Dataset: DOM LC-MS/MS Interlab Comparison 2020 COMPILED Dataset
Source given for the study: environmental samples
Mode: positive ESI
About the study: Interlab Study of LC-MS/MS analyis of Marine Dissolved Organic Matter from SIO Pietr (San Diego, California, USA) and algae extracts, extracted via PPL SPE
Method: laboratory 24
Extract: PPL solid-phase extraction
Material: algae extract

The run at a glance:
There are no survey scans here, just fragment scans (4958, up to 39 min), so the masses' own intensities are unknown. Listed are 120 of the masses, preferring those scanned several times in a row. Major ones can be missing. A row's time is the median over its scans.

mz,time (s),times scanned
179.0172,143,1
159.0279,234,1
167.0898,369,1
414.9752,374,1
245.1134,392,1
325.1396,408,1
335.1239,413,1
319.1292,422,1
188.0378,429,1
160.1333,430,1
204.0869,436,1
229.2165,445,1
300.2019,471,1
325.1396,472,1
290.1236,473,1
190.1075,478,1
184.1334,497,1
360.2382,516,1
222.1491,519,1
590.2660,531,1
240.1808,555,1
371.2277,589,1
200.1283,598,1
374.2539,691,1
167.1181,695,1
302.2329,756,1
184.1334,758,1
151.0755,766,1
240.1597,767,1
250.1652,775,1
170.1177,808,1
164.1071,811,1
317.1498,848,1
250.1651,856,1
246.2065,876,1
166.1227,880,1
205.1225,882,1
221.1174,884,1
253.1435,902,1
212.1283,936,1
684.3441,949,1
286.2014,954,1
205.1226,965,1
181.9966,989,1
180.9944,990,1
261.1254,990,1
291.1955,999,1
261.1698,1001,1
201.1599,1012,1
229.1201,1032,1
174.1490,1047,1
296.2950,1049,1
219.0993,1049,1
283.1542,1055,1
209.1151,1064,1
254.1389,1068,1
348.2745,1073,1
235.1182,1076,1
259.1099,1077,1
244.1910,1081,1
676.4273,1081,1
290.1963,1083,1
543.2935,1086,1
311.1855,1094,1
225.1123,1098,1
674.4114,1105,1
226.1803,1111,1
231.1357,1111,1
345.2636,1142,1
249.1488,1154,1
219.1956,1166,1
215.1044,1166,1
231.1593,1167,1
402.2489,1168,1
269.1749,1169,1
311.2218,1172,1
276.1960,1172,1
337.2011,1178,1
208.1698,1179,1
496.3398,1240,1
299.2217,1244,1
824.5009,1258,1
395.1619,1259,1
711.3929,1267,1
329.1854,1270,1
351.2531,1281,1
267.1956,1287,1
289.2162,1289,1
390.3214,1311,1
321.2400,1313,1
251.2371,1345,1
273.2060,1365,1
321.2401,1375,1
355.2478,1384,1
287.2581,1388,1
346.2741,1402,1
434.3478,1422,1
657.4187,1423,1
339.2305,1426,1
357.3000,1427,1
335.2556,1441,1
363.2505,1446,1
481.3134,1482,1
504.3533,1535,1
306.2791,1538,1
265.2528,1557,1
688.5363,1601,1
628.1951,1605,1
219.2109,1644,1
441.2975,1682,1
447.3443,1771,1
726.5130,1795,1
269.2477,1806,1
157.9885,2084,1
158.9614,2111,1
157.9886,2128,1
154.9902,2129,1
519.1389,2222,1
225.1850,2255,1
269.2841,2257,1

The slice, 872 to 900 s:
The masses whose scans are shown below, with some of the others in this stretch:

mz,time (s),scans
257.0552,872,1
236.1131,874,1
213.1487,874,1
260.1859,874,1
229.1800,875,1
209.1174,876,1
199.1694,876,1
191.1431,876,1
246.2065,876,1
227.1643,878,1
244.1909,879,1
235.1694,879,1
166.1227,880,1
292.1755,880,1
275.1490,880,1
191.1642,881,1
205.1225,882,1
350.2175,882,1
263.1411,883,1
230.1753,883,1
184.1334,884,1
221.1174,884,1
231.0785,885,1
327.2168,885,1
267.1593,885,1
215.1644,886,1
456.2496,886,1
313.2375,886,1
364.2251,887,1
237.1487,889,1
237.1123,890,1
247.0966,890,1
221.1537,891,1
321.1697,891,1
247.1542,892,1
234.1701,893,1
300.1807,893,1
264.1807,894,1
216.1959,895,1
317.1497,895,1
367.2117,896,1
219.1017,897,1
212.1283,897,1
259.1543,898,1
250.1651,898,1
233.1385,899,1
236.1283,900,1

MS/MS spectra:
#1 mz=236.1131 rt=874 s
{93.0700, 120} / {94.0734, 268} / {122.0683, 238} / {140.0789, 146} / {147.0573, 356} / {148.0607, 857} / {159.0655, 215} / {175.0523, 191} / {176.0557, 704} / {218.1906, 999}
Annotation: The ion is C9H18NO6+.

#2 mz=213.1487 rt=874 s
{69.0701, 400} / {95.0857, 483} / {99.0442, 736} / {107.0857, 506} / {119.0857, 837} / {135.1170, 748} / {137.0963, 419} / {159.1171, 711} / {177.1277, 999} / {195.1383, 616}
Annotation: Likely formula C12H20O3 ([M+H]+, ion C12H21O3+).
Annotated peaks: 69.0701: C5H9+; 95.0857: C7H11+; 99.0442: C5H7O2+; 107.0857: C8H11+; 119.0857: C9H11+; 135.1170: C10H15+; 137.0963: C9H13O+; 159.1171: C12H15+; 177.1277: C12H17O+; 195.1383: C12H19O2+

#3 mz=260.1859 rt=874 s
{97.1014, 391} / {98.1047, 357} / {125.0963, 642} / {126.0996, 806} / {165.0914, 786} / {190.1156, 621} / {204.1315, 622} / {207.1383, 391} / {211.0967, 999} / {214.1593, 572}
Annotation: Likely formula C13H22O4 ([M+NH4]+, ion C13H26NO4+).
Annotated peaks: 97.1014: C7H13+; 125.0963: C8H13O+; 165.0914: C10H13O2+; 207.1383: C13H19O2+

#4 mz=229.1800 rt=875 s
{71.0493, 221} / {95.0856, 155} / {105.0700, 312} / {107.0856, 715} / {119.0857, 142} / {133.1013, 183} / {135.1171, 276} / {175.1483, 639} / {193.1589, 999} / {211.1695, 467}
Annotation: Likely formula C13H24O3 ([M+H]+, ion C13H25O3+).
Annotated peaks: 71.0493: C4H7O+; 95.0856: C7H11+; 105.0700: C8H9+; 107.0856: C8H11+; 119.0857: C9H11+; 133.1013: C10H13+; 135.1171: C10H15+; 175.1483: C13H19+; 193.1589: C13H21O+; 211.1695: C13H23O2+

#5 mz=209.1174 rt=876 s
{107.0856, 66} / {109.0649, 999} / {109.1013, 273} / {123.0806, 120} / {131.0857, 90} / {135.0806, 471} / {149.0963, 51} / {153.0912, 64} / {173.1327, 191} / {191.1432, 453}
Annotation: The ion is C12H17O3+.
Annotated peaks: 107.0856: C8H11+; 109.0649: C7H9O+; 109.1013: C8H13+; 123.0806: C8H11O+; 131.0857: C10H11+; 135.0806: C9H11O+; 149.0963: C10H13O+; 153.0912: C9H13O2+

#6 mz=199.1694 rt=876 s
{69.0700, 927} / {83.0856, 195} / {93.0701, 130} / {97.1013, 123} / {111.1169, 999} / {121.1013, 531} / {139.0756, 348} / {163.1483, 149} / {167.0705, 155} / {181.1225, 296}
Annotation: Likely formula C12H22O2 ([M+H]+, ion C12H23O2+).
Annotated peaks: 69.0700: C5H9+; 83.0856: C6H11+; 93.0701: C7H9+; 97.1013: C7H13+; 111.1169: C8H15+; 163.1483: C12H19+
Possible structures for C12H22O2 [M+H]+ (probability): 5-Dodecanolide, CCCCCCCC1CCCC(=O)O1, p=16%; oct-7-enyl 2-methylpropanoate, C=CCCCCCCOC(=O)C(C)C, p=4%; something else, p=80%

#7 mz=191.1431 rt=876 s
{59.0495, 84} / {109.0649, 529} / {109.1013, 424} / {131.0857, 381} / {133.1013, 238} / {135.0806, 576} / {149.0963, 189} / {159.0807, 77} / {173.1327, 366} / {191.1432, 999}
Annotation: The ion is C13H19O+.
Annotated peaks: 59.0495: C3H7O+; 109.0649: C7H9O+; 109.1013: C8H13+; 131.0857: C10H11+; 133.1013: C10H13+; 135.0806: C9H11O+; 149.0963: C10H13O+; 173.1327: C13H17+; 191.1432: precursor

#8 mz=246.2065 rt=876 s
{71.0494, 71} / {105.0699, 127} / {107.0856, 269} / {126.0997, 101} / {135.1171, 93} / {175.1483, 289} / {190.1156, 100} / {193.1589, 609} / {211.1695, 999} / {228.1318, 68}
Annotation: Elutes with scan 4, and the two masses fit one molecule, C13H24O3, as [M+H]+ there and [M+NH4]+ here. So this ion is probably C13H28NO3+.
Annotated peaks: 71.0494: C4H7O+; 105.0699: C8H9+; 107.0856: C8H11+; 135.1171: C10H15+; 175.1483: C13H19+; 193.1589: C13H21O+; 211.1695: C13H23O2+

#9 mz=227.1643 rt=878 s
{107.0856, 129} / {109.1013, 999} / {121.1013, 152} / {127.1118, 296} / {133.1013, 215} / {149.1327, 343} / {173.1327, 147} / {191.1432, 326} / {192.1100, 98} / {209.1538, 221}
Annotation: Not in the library, but it fragments like 7-methylidene-10-oxo-4-propan-2-ylundec-5-enoic acid (C=C(C=CC(CCC(=O)O)C(C)C)CCC(C)=O) offset by -26.0157 = -C2H2. Formula C13H22O3, [M+H]+. The scaffold is a hypothesis.
Annotated peaks: 107.0856: C8H11+; 109.1013: C8H13+; 127.1118: C8H15O+; 133.1013: C10H13+; 149.1327: C11H17+; 173.1327: C13H17+; 191.1432: C13H19O+; 209.1538: C13H21O2+

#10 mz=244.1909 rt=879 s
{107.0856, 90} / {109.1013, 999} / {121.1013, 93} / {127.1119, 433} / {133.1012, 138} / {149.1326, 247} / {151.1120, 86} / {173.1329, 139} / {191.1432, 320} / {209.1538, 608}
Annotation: The ion is C13H26NO3+.
Annotated peaks: 107.0856: C8H11+; 109.1013: C8H13+; 127.1119: C8H15O+; 133.1012: C10H13+; 149.1326: C11H17+; 151.1120: C10H15O+; 173.1329: C13H17+; 191.1432: C13H19O+; 209.1538: C13H21O2+

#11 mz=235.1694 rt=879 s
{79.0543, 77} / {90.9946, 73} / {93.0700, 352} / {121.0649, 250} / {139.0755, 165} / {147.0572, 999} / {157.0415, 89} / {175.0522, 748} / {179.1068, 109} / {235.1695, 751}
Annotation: Tentative composition C15H23O2+. Much of the strong signal is not assigned to this ion.

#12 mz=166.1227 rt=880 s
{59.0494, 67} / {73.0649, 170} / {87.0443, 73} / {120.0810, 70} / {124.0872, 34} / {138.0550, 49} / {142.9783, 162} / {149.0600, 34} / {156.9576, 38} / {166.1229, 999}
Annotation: Tentative composition C10H16NO+.

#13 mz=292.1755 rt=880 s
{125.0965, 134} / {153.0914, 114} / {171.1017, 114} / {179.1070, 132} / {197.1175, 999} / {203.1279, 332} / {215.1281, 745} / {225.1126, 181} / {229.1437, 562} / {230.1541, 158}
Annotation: The ion is C13H26NO6+.
Annotated peaks: 125.0965: C8H13O+; 153.0914: C9H13O2+; 171.1017: C9H15O3+; 179.1070: C11H15O2+; 197.1175: C11H17O3+; 203.1279: C10H19O4+; 215.1281: C11H19O4+; 225.1126: C12H17O4+; 229.1437: C12H21O4+

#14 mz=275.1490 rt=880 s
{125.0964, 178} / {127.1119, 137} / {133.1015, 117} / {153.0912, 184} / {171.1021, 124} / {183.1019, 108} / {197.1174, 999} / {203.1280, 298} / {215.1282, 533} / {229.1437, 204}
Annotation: Likely formula C13H22O6 ([M+H]+, ion C13H23O6+).
Annotated peaks: 125.0964: C8H13O+; 127.1119: C8H15O+; 133.1015: C10H13+; 153.0912: C9H13O2+; 171.1021: C9H15O3+; 183.1019: C10H15O3+; 197.1174: C11H17O3+; 203.1280: C10H19O4+; 215.1282: C11H19O4+; 229.1437: C12H21O4+

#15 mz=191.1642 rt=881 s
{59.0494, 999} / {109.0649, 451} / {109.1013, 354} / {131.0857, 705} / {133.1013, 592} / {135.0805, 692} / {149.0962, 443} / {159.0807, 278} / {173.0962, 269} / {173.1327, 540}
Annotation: Likely formula C10H22O3 ([M+H]+, ion C10H23O3+).

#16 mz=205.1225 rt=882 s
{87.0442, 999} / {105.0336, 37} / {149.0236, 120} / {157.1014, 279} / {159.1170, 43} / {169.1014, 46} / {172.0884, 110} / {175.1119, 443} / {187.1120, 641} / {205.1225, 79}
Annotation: The ion is C13H17O2+.
Annotated peaks: 87.0442: C4H7O2+; 157.1014: C12H13+; 159.1170: C12H15+; 169.1014: C13H13+; 172.0884: C12H12O+•; 175.1119: C12H15O+; 187.1120: C13H15O+; 205.1225: precursor

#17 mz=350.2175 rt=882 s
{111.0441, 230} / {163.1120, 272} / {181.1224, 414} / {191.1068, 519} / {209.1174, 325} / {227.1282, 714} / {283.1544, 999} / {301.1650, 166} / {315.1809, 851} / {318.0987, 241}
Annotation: Likely formula C16H28O7 ([M+NH4]+, ion C16H32NO7+).
Annotated peaks: 111.0441: C6H7O2+; 163.1120: C11H15O+; 181.1224: C11H17O2+; 191.1068: C12H15O2+; 283.1544: C15H23O5+; 301.1650: C15H25O6+; 315.1809: C16H27O6+

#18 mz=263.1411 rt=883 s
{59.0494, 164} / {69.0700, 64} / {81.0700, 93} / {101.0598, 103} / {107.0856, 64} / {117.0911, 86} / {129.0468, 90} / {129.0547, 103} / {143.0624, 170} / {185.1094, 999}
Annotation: Small ions: 129.0547 C6H9O3+, 117.0911 C6H13O2+, 107.0856 C8H11+, 101.0598 C5H9O2+, 81.0700 C6H9+, 69.0700 C5H9+, 59.0494 C3H7O+. Tentative formulas, best first: C12H24O4P+, score 0.15.

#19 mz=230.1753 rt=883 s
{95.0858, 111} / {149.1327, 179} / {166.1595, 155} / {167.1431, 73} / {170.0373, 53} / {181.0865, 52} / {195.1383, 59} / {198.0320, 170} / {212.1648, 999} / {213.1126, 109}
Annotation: Likely formula C12H23NO3 ([M+H]+, ion C12H24NO3+). Class: Fatty Acyls.
Annotated peaks: 95.0858: C7H11+; 149.1327: C11H17+; 166.1595: C11H20N+; 167.1431: C11H19O+; 195.1383: C12H19O2+; 212.1648: C12H22NO2+
Possible structures for C12H23NO3 [M+H]+ (probability): 12-amino-12-oxododecanoic acid, NC(=O)CCCCCCCCCCC(=O)O (in silico), p=21%; something else, p=79%

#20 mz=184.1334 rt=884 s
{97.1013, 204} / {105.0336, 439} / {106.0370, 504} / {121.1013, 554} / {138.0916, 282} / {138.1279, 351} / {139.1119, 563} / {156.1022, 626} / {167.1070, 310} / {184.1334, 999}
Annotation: The ion is C10H18NO2+.
Annotated peaks: 97.1013: C7H13+; 138.0916: C8H12NO+; 138.1279: C9H16N+; 139.1119: C9H15O+; 156.1022: C8H14NO2+; 167.1070: C10H15O2+; 184.1334: precursor

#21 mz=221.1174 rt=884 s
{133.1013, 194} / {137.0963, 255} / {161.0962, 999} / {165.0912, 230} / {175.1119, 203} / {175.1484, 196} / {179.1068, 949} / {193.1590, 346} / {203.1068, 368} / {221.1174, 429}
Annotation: The ion is C13H17O3+.
Annotated peaks: 133.1013: C10H13+; 137.0963: C9H13O+; 161.0962: C11H13O+; 165.0912: C10H13O2+; 175.1119: C12H15O+; 179.1068: C11H15O2+; 203.1068: C13H15O2+; 221.1174: precursor

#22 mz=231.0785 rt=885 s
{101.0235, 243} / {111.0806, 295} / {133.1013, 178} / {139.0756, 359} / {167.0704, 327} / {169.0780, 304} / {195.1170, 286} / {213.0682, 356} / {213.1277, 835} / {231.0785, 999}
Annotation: Mass differences fit H2O to 213.0682, H3PO4 to 133.1013. Small ions: 167.0704 C9H11O3+, 139.0756 C8H11O2+, 133.1013 C10H13+, 111.0806 C7H11O+, 101.0235 C4H5O3+.

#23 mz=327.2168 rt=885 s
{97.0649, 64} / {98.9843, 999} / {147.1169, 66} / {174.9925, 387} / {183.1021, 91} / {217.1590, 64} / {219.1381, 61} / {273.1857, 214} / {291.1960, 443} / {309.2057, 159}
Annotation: Tentative composition C18H31O5+. This spectrum alone may not be enough to confirm it. Much of the strong signal is not assigned to this ion.

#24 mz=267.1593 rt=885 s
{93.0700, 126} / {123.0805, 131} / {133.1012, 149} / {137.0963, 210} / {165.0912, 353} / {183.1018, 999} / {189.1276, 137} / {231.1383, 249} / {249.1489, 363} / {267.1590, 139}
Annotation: The ion is C15H23O4+.
Annotated peaks: 93.0700: C7H9+; 123.0805: C8H11O+; 133.1012: C10H13+; 137.0963: C9H13O+; 165.0912: C10H13O2+; 183.1018: C10H15O3+; 189.1276: C13H17O+; 231.1383: C15H19O2+; 249.1489: C15H21O3+; 267.1590: precursor

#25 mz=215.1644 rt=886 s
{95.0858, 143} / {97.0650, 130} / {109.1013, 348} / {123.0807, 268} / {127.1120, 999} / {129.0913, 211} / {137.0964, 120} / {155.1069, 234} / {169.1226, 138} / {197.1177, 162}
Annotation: Likely formula C12H22O3 ([M+H]+, ion C12H23O3+).
Annotated peaks: 95.0858: C7H11+; 97.0650: C6H9O+; 109.1013: C8H13+; 127.1120: C8H15O+; 129.0913: C7H13O2+; 137.0964: C9H13O+; 155.1069: C9H15O2+; 169.1226: C10H17O2+

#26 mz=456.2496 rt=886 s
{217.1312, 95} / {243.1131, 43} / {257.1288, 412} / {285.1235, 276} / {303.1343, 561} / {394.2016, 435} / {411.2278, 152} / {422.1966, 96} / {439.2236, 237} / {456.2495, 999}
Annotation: The ion is C25H34N3O5+.
Annotated peaks: 243.1131: C14H15N2O2+; 257.1288: C15H17N2O2+; 285.1235: C16H17N2O3+; 303.1343: C16H19N2O4+; 394.2016: C24H28NO4+; 411.2278: C24H31N2O4+; 439.2236: C25H31N2O5+; 456.2495: precursor

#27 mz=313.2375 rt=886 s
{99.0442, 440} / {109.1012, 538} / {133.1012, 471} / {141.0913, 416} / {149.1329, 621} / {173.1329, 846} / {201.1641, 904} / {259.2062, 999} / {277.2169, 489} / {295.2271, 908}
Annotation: Tentative composition C18H33O4+.
Annotated peaks: 99.0442: C5H7O2+; 109.1012: C8H13+; 133.1012: C10H13+; 141.0913: C8H13O2+; 149.1329: C11H17+; 201.1641: C15H21+; 259.2062: C18H27O+; 277.2169: C18H29O2+; 295.2271: C18H31O3+

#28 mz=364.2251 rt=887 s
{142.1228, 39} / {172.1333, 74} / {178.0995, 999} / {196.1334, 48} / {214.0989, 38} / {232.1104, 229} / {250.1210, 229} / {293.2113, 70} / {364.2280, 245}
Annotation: Small ions: 172.1333 C9H18NO2+. Tentative formulas, best first: C17H35NO5P+, score 0.18.

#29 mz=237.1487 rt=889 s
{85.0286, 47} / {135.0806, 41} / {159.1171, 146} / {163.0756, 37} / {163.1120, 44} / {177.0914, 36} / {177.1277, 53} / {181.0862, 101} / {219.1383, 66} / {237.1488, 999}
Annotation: The ion is C14H21O3+.
Annotated peaks: 85.0286: C4H5O2+; 135.0806: C9H11O+; 159.1171: C12H15+; 163.0756: C10H11O2+; 163.1120: C11H15O+; 177.0914: C11H13O2+; 177.1277: C12H17O+; 181.0862: C10H13O3+; 219.1383: C14H19O2+; 237.1488: precursor

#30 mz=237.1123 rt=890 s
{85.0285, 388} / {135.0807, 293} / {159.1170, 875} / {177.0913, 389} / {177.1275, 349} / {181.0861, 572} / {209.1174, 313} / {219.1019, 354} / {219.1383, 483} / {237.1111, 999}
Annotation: The ion is C13H17O4+.
Annotated peaks: 85.0285: C4H5O2+; 135.0807: C9H11O+; 159.1170: C12H15+; 177.0913: C11H13O2+; 181.0861: C10H13O3+; 209.1174: C12H17O3+; 219.1019: C13H15O3+; 237.1111: precursor

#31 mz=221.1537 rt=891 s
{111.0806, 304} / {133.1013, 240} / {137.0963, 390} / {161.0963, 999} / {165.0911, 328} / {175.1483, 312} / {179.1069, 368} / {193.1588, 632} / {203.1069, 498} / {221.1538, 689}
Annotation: Likely formula C14H20O2 ([M+H]+, ion C14H21O2+).
Annotated peaks: 111.0806: C7H11O+; 133.1013: C10H13+; 137.0963: C9H13O+; 161.0963: C11H13O+; 165.0911: C10H13O2+; 175.1483: C13H19+; 179.1069: C11H15O2+; 193.1588: C13H21O+; 221.1538: precursor
Possible structures for C14H20O2 [M+H]+ (probability): 2,6-Di-tert-butyl-1,4-benzoquinone, CC(C)(C)C1=CC(=O)C=C(C(C)(C)C)C1=O, p=15%; 3,5-Di-tert-butyl-o-benzoquinone, CC(C)(C)C1=CC(=O)C(=O)C(C(C)(C)C)=C1, p=7%; CC(C)(C)C1=CC(=O)C(C(C)(C)C)=CC1=O, p=5%; something else, p=73%

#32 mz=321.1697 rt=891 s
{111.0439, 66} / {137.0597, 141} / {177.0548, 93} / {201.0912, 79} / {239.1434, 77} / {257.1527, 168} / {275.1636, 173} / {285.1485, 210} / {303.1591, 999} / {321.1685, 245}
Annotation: Likely formula C18H24O5 ([M+H]+, ion C18H25O5+).
Annotated peaks: 111.0439: C6H7O2+; 137.0597: C8H9O2+; 177.0548: C10H9O3+; 201.0912: C13H13O2+; 239.1434: C17H19O+; 275.1636: C17H23O3+; 285.1485: C18H21O3+; 303.1591: C18H23O4+; 321.1685: precursor

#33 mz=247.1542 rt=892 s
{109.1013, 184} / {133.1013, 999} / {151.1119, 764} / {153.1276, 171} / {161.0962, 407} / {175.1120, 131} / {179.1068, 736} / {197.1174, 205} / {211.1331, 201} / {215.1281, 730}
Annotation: Likely formula C12H22O5 ([M+H]+, ion C12H23O5+).
Annotated peaks: 109.1013: C8H13+; 133.1013: C10H13+; 151.1119: C10H15O+; 153.1276: C10H17O+; 161.0962: C11H13O+; 175.1120: C12H15O+; 179.1068: C11H15O2+; 197.1174: C11H17O3+; 211.1331: C12H19O3+; 215.1281: C11H19O4+
Possible structures for C12H22O5 [M+H]+ (probability): COC(=O)CC(O)CCCCCCCC(=O)O (in silico), p=6%; 3-hydroxydodecanedioic acid, O=C(O)CCCCCCCCC(O)CC(=O)O, p=5%; something else, p=89%

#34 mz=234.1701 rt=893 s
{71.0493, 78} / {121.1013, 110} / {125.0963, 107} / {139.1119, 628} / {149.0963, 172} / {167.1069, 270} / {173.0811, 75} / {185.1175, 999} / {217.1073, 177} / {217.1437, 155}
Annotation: The ion is C11H24NO4+.
Annotated peaks: 71.0493: C4H7O+; 125.0963: C8H13O+; 139.1119: C9H15O+; 149.0963: C10H13O+; 167.1069: C10H15O2+; 185.1175: C10H17O3+; 217.1437: C11H21O4+

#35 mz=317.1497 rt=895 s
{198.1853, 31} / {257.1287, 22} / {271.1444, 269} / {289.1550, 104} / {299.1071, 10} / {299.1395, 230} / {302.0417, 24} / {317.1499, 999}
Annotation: Likely formula C17H20N2O4 ([M+H]+, ion C17H21N2O4+).
Annotated peaks: 257.1287: C15H17N2O2+; 271.1444: C16H19N2O2+; 289.1550: C16H21N2O3+; 299.1395: C17H19N2O3+; 317.1499: precursor

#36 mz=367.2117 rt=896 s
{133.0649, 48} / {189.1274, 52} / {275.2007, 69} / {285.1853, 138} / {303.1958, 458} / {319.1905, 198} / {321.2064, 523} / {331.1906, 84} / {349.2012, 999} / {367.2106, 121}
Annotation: Likely formula C20H30O6 ([M+H]+, ion C20H31O6+).
Annotated peaks: 133.0649: C9H9O+; 189.1274: C13H17O+; 275.2007: C18H27O2+; 285.1853: C19H25O2+; 303.1958: C19H27O3+; 319.1905: C19H27O4+; 321.2064: C19H29O4+; 331.1906: C20H27O4+; 349.2012: C20H29O5+; 367.2106: precursor

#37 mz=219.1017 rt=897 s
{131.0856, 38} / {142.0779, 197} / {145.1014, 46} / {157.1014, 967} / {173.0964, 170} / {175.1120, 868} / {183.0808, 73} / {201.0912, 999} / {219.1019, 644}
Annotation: The ion is C13H15O3+.
Annotated peaks: 142.0779: C11H10+•; 145.1014: C11H13+; 157.1014: C12H13+; 173.0964: C12H13O+; 175.1120: C12H15O+; 183.0808: C13H11O+; 201.0912: C13H13O2+; 219.1019: precursor

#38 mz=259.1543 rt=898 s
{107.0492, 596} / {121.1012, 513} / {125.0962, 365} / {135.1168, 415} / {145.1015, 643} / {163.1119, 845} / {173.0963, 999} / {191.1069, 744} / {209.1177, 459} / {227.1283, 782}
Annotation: Likely formula C13H22O5 ([M+H]+, ion C13H23O5+).
Annotated peaks: 107.0492: C7H7O+; 125.0962: C8H13O+; 135.1168: C10H15+; 145.1015: C11H13+; 163.1119: C11H15O+; 173.0963: C12H13O+; 191.1069: C12H15O2+; 209.1177: C12H17O3+; 227.1283: C12H19O4+

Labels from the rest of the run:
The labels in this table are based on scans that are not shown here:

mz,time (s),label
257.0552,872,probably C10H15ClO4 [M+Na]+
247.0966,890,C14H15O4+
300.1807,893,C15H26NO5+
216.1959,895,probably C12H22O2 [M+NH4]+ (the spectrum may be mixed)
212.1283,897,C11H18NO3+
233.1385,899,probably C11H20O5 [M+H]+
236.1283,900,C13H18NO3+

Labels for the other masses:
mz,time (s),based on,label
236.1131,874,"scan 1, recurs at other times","probably C9H18NO6+ (perhaps background, or a peak's tail)"
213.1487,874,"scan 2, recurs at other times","probably C12H20O3 [M+H]+ (perhaps background, or a peak's tail)"
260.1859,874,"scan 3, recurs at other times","probably C13H22O4 [M+NH4]+ (perhaps background, or a peak's tail)"
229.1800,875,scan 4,probably C13H24O3 [M+H]+
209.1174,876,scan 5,C12H17O3+
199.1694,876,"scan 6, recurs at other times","probably C12H22O2 [M+H]+ (perhaps background, or a peak's tail)"
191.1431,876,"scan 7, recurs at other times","C13H19O+ (perhaps background, or a peak's tail)"
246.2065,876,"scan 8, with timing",probably [M+NH4]+ of the molecule that gives 229.1800 (C13H24O3)
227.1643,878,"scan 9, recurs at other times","probably C13H22O3 [M+H]+ (perhaps background, or a peak's tail)"
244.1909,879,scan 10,C13H26NO3+
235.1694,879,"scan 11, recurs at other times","tentatively C15H23O2+ (the spectrum may be mixed) (perhaps background, or a peak's tail)"
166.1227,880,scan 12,tentatively C10H16NO+
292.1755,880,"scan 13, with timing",probably [M+NH4]+ of the molecule that gives 275.1490 (C13H22O6)
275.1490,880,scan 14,probably C13H22O6 [M+H]+
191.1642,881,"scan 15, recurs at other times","probably C10H22O3 [M+H]+ (perhaps background, or a peak's tail)"
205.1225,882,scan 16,C13H17O2+
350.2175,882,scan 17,probably C16H28O7 [M+NH4]+
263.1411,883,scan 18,unknown
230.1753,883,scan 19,probably C12H23NO3 [M+H]+
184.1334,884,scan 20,C10H18NO2+
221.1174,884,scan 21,C13H17O3+
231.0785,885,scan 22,unknown
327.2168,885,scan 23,tentatively C18H31O5+ (the spectrum may be mixed)
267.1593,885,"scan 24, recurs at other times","C15H23O4+ (perhaps background, or a peak's tail)"
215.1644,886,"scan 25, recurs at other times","probably C12H22O3 [M+H]+ (perhaps background, or a peak's tail)"
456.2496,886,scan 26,C25H34N3O5+
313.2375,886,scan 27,tentatively C18H33O4+
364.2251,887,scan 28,unknown
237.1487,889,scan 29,C14H21O3+
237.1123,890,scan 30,C13H17O4+
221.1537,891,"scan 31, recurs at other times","probably C14H20O2 [M+H]+ (perhaps background, or a peak's tail)"
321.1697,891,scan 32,probably C18H24O5 [M+H]+
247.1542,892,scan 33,probably C12H22O5 [M+H]+
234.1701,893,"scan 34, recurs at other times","C11H24NO4+ (perhaps background, or a peak's tail)"
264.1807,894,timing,probably [M+NH4]+ of the molecule that gives 247.1542 (C12H22O5)
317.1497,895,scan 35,probably C17H20N2O4 [M+H]+
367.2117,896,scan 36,probably C20H30O6 [M+H]+
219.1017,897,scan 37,C13H15O3+
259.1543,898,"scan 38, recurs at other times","probably C13H22O5 [M+H]+ (perhaps background, or a peak's tail)"
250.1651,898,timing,probably [M+NH4]+ of the molecule that gives 233.1385 (C11H20O5)

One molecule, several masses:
- At 875 s, 2 masses probably come from one molecule, C13H24O3: 229.1800 [M+H]+ and 246.2065 [M+NH4]+.
- At 880 s, 2 masses probably come from one molecule, C13H22O6: 275.1490 [M+H]+ and 292.1755 [M+NH4]+.
- At 892 s, 2 masses probably come from one molecule, C12H22O5: 247.1542 [M+H]+ and 264.1807 [M+NH4]+.
- At 899 s, 2 masses probably come from one molecule, C11H20O5: 233.1385 [M+H]+ and 250.1651 [M+NH4]+.